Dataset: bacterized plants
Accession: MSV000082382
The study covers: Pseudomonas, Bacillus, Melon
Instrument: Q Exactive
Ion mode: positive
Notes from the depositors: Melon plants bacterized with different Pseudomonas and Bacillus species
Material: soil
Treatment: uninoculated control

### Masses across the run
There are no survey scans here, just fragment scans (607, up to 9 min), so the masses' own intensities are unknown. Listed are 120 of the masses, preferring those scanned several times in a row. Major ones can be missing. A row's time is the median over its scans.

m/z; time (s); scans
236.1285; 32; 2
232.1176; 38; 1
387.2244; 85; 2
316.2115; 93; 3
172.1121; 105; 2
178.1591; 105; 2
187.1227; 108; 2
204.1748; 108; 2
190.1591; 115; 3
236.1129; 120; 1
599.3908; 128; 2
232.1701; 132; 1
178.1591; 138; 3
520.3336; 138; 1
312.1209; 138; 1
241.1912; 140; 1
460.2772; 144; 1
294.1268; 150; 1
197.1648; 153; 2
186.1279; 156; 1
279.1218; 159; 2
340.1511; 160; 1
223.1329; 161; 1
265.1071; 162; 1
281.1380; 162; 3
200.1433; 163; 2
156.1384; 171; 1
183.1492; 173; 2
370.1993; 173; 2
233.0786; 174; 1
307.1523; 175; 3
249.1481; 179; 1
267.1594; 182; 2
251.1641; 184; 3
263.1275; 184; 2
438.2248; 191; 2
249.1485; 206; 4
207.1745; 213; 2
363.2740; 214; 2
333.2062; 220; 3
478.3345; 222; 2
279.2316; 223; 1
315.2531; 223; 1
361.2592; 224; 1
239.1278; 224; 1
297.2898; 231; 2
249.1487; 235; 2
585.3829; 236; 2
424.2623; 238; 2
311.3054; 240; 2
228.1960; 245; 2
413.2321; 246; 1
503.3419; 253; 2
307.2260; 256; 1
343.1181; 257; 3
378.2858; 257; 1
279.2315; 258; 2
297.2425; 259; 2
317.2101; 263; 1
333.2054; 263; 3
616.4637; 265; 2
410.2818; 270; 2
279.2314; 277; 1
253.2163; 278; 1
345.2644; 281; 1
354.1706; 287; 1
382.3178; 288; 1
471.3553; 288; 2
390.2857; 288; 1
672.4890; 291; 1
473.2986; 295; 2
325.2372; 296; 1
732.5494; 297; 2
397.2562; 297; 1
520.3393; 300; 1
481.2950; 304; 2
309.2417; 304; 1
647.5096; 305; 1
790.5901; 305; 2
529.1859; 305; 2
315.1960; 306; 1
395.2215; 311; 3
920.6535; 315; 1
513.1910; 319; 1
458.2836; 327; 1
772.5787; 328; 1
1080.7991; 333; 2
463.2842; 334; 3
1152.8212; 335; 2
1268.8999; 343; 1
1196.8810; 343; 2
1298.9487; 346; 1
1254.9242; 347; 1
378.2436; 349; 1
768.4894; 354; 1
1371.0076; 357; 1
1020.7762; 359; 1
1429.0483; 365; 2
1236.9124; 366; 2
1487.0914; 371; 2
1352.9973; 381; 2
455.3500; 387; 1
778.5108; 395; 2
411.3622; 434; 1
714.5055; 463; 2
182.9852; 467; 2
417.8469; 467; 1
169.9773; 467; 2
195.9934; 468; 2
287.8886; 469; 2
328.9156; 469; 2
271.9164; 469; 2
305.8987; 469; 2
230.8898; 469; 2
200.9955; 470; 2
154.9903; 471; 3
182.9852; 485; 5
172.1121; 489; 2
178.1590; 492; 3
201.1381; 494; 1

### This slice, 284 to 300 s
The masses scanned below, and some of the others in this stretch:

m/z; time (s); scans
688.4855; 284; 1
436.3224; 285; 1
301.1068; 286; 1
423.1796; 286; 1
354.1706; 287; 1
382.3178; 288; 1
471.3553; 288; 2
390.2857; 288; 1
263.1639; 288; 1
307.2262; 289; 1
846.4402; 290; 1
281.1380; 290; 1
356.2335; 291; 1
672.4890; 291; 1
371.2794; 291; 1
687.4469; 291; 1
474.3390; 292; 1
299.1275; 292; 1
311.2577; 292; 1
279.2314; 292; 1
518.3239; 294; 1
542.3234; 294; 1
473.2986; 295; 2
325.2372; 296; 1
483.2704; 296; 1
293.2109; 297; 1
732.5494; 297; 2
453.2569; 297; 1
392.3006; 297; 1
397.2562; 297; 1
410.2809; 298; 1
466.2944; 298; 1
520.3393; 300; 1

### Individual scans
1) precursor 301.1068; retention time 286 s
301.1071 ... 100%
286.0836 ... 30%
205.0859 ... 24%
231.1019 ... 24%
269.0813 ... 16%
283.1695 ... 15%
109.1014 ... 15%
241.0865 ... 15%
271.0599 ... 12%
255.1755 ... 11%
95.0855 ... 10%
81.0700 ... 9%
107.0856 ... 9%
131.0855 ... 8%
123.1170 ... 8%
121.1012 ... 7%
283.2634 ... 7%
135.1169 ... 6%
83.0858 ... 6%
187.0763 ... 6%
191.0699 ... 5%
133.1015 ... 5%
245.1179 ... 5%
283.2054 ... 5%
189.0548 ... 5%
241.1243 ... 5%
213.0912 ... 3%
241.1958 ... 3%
Likely formula C17H16O5 ([M+H]+, ion C17H17O5+). Confidence 0.82.
Peak assignments:
81.0700: C6H9+
83.0858: C6H11+
95.0855: C7H11+
107.0856: C8H11+
121.1012: C9H13+
131.0855: C10H11+
133.1015: C10H13+
187.0763: C12H11O2+
189.0548: C11H9O3+
191.0699: C11H11O3+
205.0859: C12H13O3+
213.0912: C14H13O2+
231.1019: C14H15O3+
241.0865: C15H13O3+
245.1179: C15H17O3+
269.0813: C16H13O4+
271.0599: C15H11O5+
286.0836: C16H14O5+•
301.1071: C17H17O5+ (precursor)

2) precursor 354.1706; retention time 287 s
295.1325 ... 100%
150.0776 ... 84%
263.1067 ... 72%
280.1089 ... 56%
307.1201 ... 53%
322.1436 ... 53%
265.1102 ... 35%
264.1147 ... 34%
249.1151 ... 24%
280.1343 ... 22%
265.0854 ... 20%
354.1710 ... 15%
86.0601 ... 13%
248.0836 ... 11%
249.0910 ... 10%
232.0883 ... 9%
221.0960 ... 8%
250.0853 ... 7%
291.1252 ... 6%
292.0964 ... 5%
Composition C21H24NO4+; not identified further. Confidence 0.97.
Peak assignments:
86.0601: C4H8NO+
221.0960: C16H13O+
248.0836: C17H12O2+•
249.0910: C17H13O2+
249.1151: C17H15NO+•
250.0853: C16H12NO2+
263.1067: C18H15O2+
264.1147: C18H16O2+•
265.0854: C17H13O3+
265.1102: C17H15NO2+•
280.1089: C18H16O3+•
280.1343: C18H18NO2+
292.0964: C18H14NO3+
295.1325: C19H19O3+
307.1201: C19H17NO3+•
322.1436: C20H20NO3+
354.1710: C21H24NO4+ (precursor)

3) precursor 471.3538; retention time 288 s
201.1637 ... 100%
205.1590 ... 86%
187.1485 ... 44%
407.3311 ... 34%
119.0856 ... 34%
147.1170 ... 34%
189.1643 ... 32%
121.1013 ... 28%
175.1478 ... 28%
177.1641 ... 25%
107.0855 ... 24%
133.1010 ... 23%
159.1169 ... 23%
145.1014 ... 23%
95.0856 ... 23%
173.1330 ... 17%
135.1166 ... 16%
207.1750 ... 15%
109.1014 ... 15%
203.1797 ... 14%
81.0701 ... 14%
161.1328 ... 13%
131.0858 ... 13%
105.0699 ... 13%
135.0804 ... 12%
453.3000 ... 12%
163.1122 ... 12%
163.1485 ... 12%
Fragments with one fitting formula: 173.1330 C13H17+, 163.1485 C12H19+, 163.1122 C11H15O+, 161.1328 C12H17+, 159.1169 C12H15+, 147.1170 C11H15+, 145.1014 C11H13+, 135.1166 C10H15+, 133.1010 C10H13+, 131.0858 C10H11+, 121.1013 C9H13+, 119.0856 C9H11+, 109.1014 C8H13+, 107.0855 C8H11+, 105.0699 C8H9+, 95.0856 C7H11+, 81.0701 C6H9+. Ranked ion formulas (unconfirmed): C24H47N4O5+, score 0.17. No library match.

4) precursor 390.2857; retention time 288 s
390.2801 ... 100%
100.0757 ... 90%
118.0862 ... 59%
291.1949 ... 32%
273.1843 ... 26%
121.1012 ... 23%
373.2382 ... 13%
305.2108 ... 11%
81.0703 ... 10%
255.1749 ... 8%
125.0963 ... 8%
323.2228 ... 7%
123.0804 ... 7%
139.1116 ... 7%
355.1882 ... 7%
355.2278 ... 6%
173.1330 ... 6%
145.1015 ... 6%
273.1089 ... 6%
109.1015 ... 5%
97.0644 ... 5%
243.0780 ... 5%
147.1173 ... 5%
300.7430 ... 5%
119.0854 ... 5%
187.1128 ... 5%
Ranked ion formulas (unconfirmed): C20H40NO6+, score 0.55. Under C20H40NO6+: peaks explained: 323.2228 C19H31O4+, 305.2108 C19H29O3+, 291.1949 C18H27O3+, 273.1843 C18H25O2+, 187.1128 C13H15O+, 173.1330 C13H17+, 147.1173 C11H15+, 145.1015 C11H13+, 139.1116 C9H15O+, 125.0963 C8H13O+, 123.0804 C8H11O+, 121.1012 C9H13+, 119.0854 C9H11+, 109.1015 C8H13+, 97.0644 C6H9O+, 81.0703 C6H9+. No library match.

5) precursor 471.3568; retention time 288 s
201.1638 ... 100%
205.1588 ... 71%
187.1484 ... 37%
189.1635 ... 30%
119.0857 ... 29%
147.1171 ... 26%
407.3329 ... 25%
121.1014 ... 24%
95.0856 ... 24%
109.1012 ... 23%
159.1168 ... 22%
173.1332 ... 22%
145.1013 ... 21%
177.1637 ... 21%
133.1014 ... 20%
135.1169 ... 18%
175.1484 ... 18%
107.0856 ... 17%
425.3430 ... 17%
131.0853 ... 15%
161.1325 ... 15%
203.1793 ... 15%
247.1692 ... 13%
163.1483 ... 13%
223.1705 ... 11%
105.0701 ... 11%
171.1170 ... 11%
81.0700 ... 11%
Fragments with one fitting formula: 173.1332 C13H17+, 171.1170 C13H15+, 163.1483 C12H19+, 161.1325 C12H17+, 159.1168 C12H15+, 147.1171 C11H15+, 145.1013 C11H13+, 135.1169 C10H15+, 133.1014 C10H13+, 131.0853 C10H11+, 121.1014 C9H13+, 119.0857 C9H11+, 109.1012 C8H13+, 107.0856 C8H11+, 105.0701 C8H9+, 95.0856 C7H11+, 81.0700 C6H9+. Ranked ion formulas (unconfirmed): C29H47N2O3+, score 0.29. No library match.

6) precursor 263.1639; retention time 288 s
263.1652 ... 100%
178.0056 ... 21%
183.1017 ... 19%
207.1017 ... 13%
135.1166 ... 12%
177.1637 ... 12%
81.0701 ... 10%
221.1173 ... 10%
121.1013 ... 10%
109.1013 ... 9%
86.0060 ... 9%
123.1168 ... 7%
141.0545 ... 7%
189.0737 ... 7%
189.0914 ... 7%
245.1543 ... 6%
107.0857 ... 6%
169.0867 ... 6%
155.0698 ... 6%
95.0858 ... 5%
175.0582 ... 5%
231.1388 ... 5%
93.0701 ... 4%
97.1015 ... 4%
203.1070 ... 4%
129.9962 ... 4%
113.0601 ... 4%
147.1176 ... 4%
Likely formula C16H22O3 ([M+H]+, ion C16H23O3+). Confidence 0.89.
Peak assignments:
81.0701: C6H9+
93.0701: C7H9+
95.0858: C7H11+
97.1015: C7H13+
107.0857: C8H11+
109.1013: C8H13+
113.0601: C6H9O2+
121.1013: C9H13+
123.1168: C9H15+
135.1166: C10H15+
141.0545: C7H9O3+
147.1176: C11H15+
155.0698: C8H11O3+
169.0867: C9H13O3+
177.1637: C13H21+
183.1017: C10H15O3+
189.0914: C12H13O2+
203.1070: C13H15O2+
207.1017: C12H15O3+
221.1173: C13H17O3+
231.1388: C15H19O2+
245.1543: C16H21O2+
263.1652: C16H23O3+ (precursor)

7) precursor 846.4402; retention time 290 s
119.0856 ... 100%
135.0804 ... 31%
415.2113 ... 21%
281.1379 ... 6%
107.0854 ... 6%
Fragments with one fitting formula: 119.0856 C9H11+, 107.0854 C8H11+. No formula scored well. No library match.

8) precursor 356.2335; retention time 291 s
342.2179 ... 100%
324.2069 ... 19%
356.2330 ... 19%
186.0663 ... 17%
Likely formula C21H29N3O2 ([M+H]+, ion C21H30N3O2+). Confidence 0.89.
Peak assignments:
186.0663: C10H8N3O+
324.2069: C20H26N3O+
342.2179: C20H28N3O2+
356.2330: C21H30N3O2+ (precursor)

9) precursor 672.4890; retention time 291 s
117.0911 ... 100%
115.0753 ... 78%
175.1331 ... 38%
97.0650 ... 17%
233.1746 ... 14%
Likely formula C33H66O12 ([M+NH4]+, ion C33H70NO12+). Confidence 0.85.
Possible structures for C33H66O12 [M+NH4]+ (probability):
CC(O)COC(C)COC(C)COC(C)COC(C)COC(C)COC(C)COC(C)COC(C)COC(C)COCC1CO1 (in silico): 13%
none of these: 87%
Peak assignments:
97.0650: C6H9O+
115.0753: C6H11O2+
117.0911: C6H13O2+
175.1331: C9H19O3+
233.1746: C12H25O4+

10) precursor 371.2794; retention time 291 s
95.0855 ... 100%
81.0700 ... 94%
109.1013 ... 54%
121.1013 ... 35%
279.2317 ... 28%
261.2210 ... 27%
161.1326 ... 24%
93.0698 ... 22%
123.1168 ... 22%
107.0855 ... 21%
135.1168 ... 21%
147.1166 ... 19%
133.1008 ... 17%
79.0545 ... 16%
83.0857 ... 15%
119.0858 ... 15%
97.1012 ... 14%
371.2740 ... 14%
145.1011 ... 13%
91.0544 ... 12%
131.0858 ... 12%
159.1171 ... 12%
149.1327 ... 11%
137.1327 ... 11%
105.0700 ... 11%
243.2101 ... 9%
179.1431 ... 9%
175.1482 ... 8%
Level 3: related to MG 18:3, with +H2O (+18.0106 Da). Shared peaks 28, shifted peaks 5. Ion formula C21H39O5+. Most simply water added: a hydrated form, or a less dehydrated ion of the same compound, position undetermined. The link is tentative.
Peak assignments:
79.0545: C6H7+
81.0700: C6H9+
83.0857: C6H11+
91.0544: C7H7+
93.0698: C7H9+
95.0855: C7H11+
97.1012: C7H13+
105.0700: C8H9+
107.0855: C8H11+
109.1013: C8H13+
119.0858: C9H11+
121.1013: C9H13+
123.1168: C9H15+
131.0858: C10H11+
133.1008: C10H13+
135.1168: C10H15+
137.1327: C10H17+
145.1011: C11H13+
147.1166: C11H15+
149.1327: C11H17+
159.1171: C12H15+
161.1326: C12H17+
175.1482: C13H19+
179.1431: C12H19O+
243.2101: C18H27+
261.2210: C18H29O+
279.2317: C18H31O2+

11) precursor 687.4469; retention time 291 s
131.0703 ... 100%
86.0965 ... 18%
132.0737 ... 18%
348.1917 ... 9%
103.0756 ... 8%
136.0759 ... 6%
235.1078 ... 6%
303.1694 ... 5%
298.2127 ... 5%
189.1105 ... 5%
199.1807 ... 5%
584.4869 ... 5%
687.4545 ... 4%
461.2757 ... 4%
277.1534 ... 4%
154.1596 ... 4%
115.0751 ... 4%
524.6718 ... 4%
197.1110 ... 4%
Tentative composition C36H59N6O7+. A better scan would help confirm this. Confidence 0.63.
Possible structures for C36H58N6O7 [M+H]+ (probability):
Nocardiamide A, CCC(C)C1NC(=O)C(CC(C)C)NC(=O)C(C(C)C)NC(=O)C(C(C)C)NC(=O)C(C(C)C)NC(=O)C(Cc2ccc(O)cc2)NC1=O: 12%
none of these: 88%
Peak assignments:
86.0965: C5H12N+
103.0756: C5H11O2+
115.0751: C6H11O2+
131.0703: C6H11O3+
136.0759: C8H10NO+
154.1596: C10H20N+
199.1807: C11H23N2O+
235.1078: C12H15N2O3+
298.2127: C15H28N3O3+
303.1694: C17H23N2O3+
348.1917: C18H26N3O4+
461.2757: C24H37N4O5+

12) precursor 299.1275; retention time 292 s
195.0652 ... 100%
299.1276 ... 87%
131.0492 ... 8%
Best formula C18H18O4 as [M+H]+; not identified further.
Peak assignments:
131.0492: C9H7O+
195.0652: C10H11O4+
299.1276: C18H19O4+ (precursor)

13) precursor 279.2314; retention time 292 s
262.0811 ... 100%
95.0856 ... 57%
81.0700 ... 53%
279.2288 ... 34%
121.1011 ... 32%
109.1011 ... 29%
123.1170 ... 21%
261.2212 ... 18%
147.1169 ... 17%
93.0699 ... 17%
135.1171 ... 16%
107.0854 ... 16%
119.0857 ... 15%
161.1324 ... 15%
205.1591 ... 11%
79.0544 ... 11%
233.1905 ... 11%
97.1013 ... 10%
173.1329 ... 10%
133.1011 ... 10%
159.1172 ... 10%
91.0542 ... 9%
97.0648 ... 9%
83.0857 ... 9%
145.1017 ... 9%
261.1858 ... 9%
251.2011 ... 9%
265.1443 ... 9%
Composition C18H31O2+; not identified further. Confidence 1.00. Likely class: Fatty Acyls.
Peak assignments:
79.0544: C6H7+
81.0700: C6H9+
83.0857: C6H11+
91.0542: C7H7+
93.0699: C7H9+
95.0856: C7H11+
97.0648: C6H9O+
97.1013: C7H13+
107.0854: C8H11+
109.1011: C8H13+
119.0857: C9H11+
121.1011: C9H13+
123.1170: C9H15+
133.1011: C10H13+
135.1171: C10H15+
145.1017: C11H13+
147.1169: C11H15+
161.1324: C12H17+
205.1591: C14H21O+
233.1905: C16H25O+
251.2011: C16H27O2+
261.2212: C18H29O+
279.2288: C18H31O2+ (precursor)

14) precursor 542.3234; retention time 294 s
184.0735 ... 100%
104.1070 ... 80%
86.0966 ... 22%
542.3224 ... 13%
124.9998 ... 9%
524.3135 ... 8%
Fragments are those of a lysophosphatidylcholine. Mass fits LPC 20:5, C28H48NO7P, as [M+H]+.
Peak assignments:
86.0966: C5H12N+
104.1070: C5H14NO+
124.9998: C2H6O4P+
184.0735: C5H15NO4P+
524.3135: C28H47NO6P+
542.3224: C28H49NO7P+ (precursor)

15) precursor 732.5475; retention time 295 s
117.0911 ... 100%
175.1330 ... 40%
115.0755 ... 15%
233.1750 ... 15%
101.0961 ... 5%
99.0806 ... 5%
[M+NH4]+ of C36H74O13, probably PPG (12), CC(O)COC(C)COC(C)COC(C)COC(C)COC(C)COC(C)COC(C)COC(C)COC(C)COC(C)COC(C)CO. Confidence 0.89. Likely class: Organooxygen compounds.
Possible structures for C36H74O13 [M+NH4]+ (probability):
PPG (12), CC(O)COC(C)COC(C)COC(C)COC(C)COC(C)COC(C)COC(C)COC(C)COC(C)COC(C)COC(C)CO: 89%
none of these: 11%
Peak assignments:
99.0806: C6H11O+
101.0961: C6H13O+
115.0755: C6H11O2+
117.0911: C6H13O2+
175.1330: C9H19O3+
233.1750: C12H25O4+

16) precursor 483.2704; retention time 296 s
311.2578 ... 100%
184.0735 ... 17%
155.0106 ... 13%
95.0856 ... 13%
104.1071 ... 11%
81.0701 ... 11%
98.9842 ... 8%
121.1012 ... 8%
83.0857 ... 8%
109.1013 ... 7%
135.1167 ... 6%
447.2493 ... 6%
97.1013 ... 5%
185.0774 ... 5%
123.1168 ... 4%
Likely formula C22H43O9P ([M+H]+, ion C22H44O9P+). Confidence 0.96. Likely class: Glycerophospholipids.
Peak assignments:
81.0701: C6H9+
83.0857: C6H11+
95.0856: C7H11+
97.1013: C7H13+
98.9842: H4O4P+
109.1013: C8H13+
121.1012: C9H13+
123.1168: C9H15+
135.1167: C10H15+
155.0106: C3H8O5P+
311.2578: C19H35O3+
447.2493: C22H40O7P+

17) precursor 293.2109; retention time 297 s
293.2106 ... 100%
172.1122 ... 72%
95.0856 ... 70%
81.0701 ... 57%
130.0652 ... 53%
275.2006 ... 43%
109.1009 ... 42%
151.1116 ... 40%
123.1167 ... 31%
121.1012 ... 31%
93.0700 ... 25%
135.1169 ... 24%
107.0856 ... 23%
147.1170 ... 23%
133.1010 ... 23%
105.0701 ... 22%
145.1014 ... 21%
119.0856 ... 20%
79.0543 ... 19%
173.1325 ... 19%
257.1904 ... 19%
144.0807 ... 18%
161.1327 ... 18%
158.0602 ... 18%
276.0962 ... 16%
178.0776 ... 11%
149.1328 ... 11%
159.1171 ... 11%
Composition C18H29O3+; not identified further. Confidence 0.99.
Peak assignments:
79.0543: C6H7+
81.0701: C6H9+
93.0700: C7H9+
95.0856: C7H11+
105.0701: C8H9+
107.0856: C8H11+
109.1009: C8H13+
119.0856: C9H11+
121.1012: C9H13+
123.1167: C9H15+
133.1010: C10H13+
135.1169: C10H15+
145.1014: C11H13+
147.1170: C11H15+
149.1328: C11H17+
151.1116: C10H15O+
159.1171: C12H15+
161.1327: C12H17+
173.1325: C13H17+
257.1904: C18H25O+
275.2006: C18H27O2+
293.2106: C18H29O3+ (precursor)

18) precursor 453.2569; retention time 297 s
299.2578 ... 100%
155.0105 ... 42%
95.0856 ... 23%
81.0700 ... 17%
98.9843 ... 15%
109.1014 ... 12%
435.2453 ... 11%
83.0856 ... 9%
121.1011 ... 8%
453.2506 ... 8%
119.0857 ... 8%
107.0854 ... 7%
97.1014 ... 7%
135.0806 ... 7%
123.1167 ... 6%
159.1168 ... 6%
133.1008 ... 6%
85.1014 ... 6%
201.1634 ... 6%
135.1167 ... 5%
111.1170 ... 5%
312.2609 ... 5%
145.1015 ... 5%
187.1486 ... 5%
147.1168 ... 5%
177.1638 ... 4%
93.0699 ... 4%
Losses from the precursor: H2O to 435.2453. Fragments with one fitting formula: 159.1168 C12H15+, 145.1015 C11H13+, 135.1167 C10H15+, 133.1008 C10H13+, 123.1167 C9H15+, 121.1011 C9H13+, 119.0857 C9H11+, 111.1170 C8H15+, 109.1014 C8H13+, 107.0854 C8H11+, 97.1014 C7H13+, 95.0856 C7H11+, 85.1014 C6H13+, 83.0856 C6H11+, 81.0700 C6H9+. No formula scored well. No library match.

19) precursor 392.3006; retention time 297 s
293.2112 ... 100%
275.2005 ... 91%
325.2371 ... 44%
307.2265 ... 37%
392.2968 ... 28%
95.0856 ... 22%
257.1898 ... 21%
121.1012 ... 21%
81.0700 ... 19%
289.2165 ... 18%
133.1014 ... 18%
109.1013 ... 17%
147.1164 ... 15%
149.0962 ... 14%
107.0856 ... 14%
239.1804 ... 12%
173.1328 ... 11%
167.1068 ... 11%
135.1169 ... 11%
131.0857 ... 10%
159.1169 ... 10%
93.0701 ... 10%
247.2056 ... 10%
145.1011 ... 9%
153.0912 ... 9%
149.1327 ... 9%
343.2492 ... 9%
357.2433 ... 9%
Likely formula C20H38O6 ([M+NH4]+, ion C20H42NO6+). Confidence 0.97. Likely class: Fatty Acyls.
Possible structures for C20H38O6 [M+NH4]+ (probability):
Dimethyl (+/-)-phloionate, COC(=O)CCCCCCCC(O)C(O)CCCCCCCC(=O)OC: 20%
none of these: 80%
Peak assignments:
81.0700: C6H9+
93.0701: C7H9+
95.0856: C7H11+
107.0856: C8H11+
109.1013: C8H13+
121.1012: C9H13+
131.0857: C10H11+
133.1014: C10H13+
135.1169: C10H15+
145.1011: C11H13+
147.1164: C11H15+
149.0962: C10H13O+
149.1327: C11H17+
153.0912: C9H13O2+
159.1169: C12H15+
167.1068: C10H15O2+
173.1328: C13H17+
247.2056: C17H27O+
275.2005: C18H27O2+
289.2165: C19H29O2+
293.2112: C18H29O3+
307.2265: C19H31O3+
325.2371: C19H33O4+
343.2492: C19H35O5+
392.2968: C20H42NO6+ (precursor)

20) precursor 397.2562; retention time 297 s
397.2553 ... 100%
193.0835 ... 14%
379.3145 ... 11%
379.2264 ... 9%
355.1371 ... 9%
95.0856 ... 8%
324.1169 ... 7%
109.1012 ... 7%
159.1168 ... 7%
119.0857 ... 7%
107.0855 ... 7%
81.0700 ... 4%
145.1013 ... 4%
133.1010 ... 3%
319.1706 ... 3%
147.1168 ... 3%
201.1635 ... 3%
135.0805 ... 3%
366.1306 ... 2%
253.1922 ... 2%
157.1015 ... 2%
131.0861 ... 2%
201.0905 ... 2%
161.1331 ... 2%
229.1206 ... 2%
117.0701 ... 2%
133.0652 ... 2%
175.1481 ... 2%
Elutes with scan 19, and the two masses fit one molecule, C20H38O6, as [M+NH4]+ there and [M+Na]+ here. That would make the ion C20H38NaO6+.
Peak assignments:
81.0700: C6H9+
95.0856: C7H11+
107.0855: C8H11+
109.1012: C8H13+
117.0701: C9H9+
119.0857: C9H11+
131.0861: C10H11+
133.0652: C9H9O+
133.1010: C10H13+
135.0805: C9H11O+
145.1013: C11H13+
147.1168: C11H15+
157.1015: C12H13+
159.1168: C12H15+
161.1331: C12H17+
175.1481: C13H19+
193.0835: C9H14NaO3+
201.1635: C15H21+
397.2553: C20H38NaO6+ (precursor)

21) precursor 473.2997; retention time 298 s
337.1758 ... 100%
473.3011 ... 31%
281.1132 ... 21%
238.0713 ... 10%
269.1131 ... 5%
Ranked ion formulas (unconfirmed): C27H41N2O5+, score 0.10. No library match.

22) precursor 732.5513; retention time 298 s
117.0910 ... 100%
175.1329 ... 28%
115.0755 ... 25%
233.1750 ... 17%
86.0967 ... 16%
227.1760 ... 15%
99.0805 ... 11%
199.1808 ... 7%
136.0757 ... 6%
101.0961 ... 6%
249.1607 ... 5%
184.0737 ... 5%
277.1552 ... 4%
[M+NH4]+ of C36H74O13, probably PPG (12), CC(O)COC(C)COC(C)COC(C)COC(C)COC(C)COC(C)COC(C)COC(C)COC(C)COC(C)COC(C)CO. Confidence 0.85. Likely class: Organooxygen compounds.
Possible structures for C36H74O13 [M+NH4]+ (probability):
PPG (12), CC(O)COC(C)COC(C)COC(C)COC(C)COC(C)COC(C)COC(C)COC(C)COC(C)COC(C)COC(C)CO: 85%
none of these: 15%
Peak assignments:
99.0805: C6H11O+
101.0961: C6H13O+
115.0755: C6H11O2+
117.0910: C6H13O2+
175.1329: C9H19O3+
233.1750: C12H25O4+

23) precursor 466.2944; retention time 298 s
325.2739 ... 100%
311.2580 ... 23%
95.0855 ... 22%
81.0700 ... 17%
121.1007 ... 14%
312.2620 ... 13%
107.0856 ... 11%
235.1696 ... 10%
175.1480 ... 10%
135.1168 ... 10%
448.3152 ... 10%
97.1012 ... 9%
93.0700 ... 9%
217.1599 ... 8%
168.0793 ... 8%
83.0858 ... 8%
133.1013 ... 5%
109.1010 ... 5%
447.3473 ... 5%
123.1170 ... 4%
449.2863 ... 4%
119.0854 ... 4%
[M+H]+ of LPE 17:1, C22H44NO7P (rule-based lipid annotation).
Peak assignments:
81.0700: C6H9+
83.0858: C6H11+
93.0700: C7H9+
95.0855: C7H11+
97.1012: C7H13+
107.0856: C8H11+
109.1010: C8H13+
119.0854: C9H11+
121.1007: C9H13+
123.1170: C9H15+
133.1013: C10H13+
135.1168: C10H15+
168.0793: C5H15NO3P+
175.1480: C13H19+
217.1599: C15H21O+
235.1696: C15H23O2+
311.2580: C19H35O3+
325.2739: C20H37O3+

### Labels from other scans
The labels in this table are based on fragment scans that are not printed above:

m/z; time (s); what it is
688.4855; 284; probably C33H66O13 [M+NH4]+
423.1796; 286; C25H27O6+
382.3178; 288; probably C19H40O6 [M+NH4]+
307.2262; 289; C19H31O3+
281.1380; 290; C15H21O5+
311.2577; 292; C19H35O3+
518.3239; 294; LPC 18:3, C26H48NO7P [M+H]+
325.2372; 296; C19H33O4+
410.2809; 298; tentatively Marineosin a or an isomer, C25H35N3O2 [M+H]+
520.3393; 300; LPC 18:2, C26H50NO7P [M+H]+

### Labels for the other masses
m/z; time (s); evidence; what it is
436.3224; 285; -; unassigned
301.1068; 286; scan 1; probably C17H16O5 [M+H]+
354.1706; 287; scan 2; C21H24NO4+
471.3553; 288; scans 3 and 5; unassigned
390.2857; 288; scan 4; unassigned
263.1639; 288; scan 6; probably C16H22O3 [M+H]+
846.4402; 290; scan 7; unassigned
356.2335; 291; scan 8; probably C21H29N3O2 [M+H]+
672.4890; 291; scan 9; probably C33H66O12 [M+NH4]+
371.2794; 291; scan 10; C21H39O5+
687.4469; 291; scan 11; tentatively C36H59N6O7+
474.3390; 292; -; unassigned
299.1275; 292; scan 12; probably C18H18O4 [M+H]+
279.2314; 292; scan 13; C18H31O2+
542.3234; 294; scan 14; LPC 20:5, C28H48NO7P [M+H]+
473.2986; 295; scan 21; unassigned
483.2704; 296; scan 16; probably C22H43O9P [M+H]+
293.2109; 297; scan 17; C18H29O3+
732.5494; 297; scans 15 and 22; likely PPG (12), C36H74O13 [M+NH4]+, usually a lab contaminant
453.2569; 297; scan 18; unassigned
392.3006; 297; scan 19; probably C20H38O6 [M+NH4]+
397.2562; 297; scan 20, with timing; probably [M+Na]+ of the molecule that gives 392.3006 (C20H38O6)
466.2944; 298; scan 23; LPE 17:1, C22H44NO7P [M+H]+

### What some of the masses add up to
- At 297 s, 2 masses probably come from one molecule, C20H38O6: 392.3006 [M+NH4]+ and 397.2562 [M+Na]+.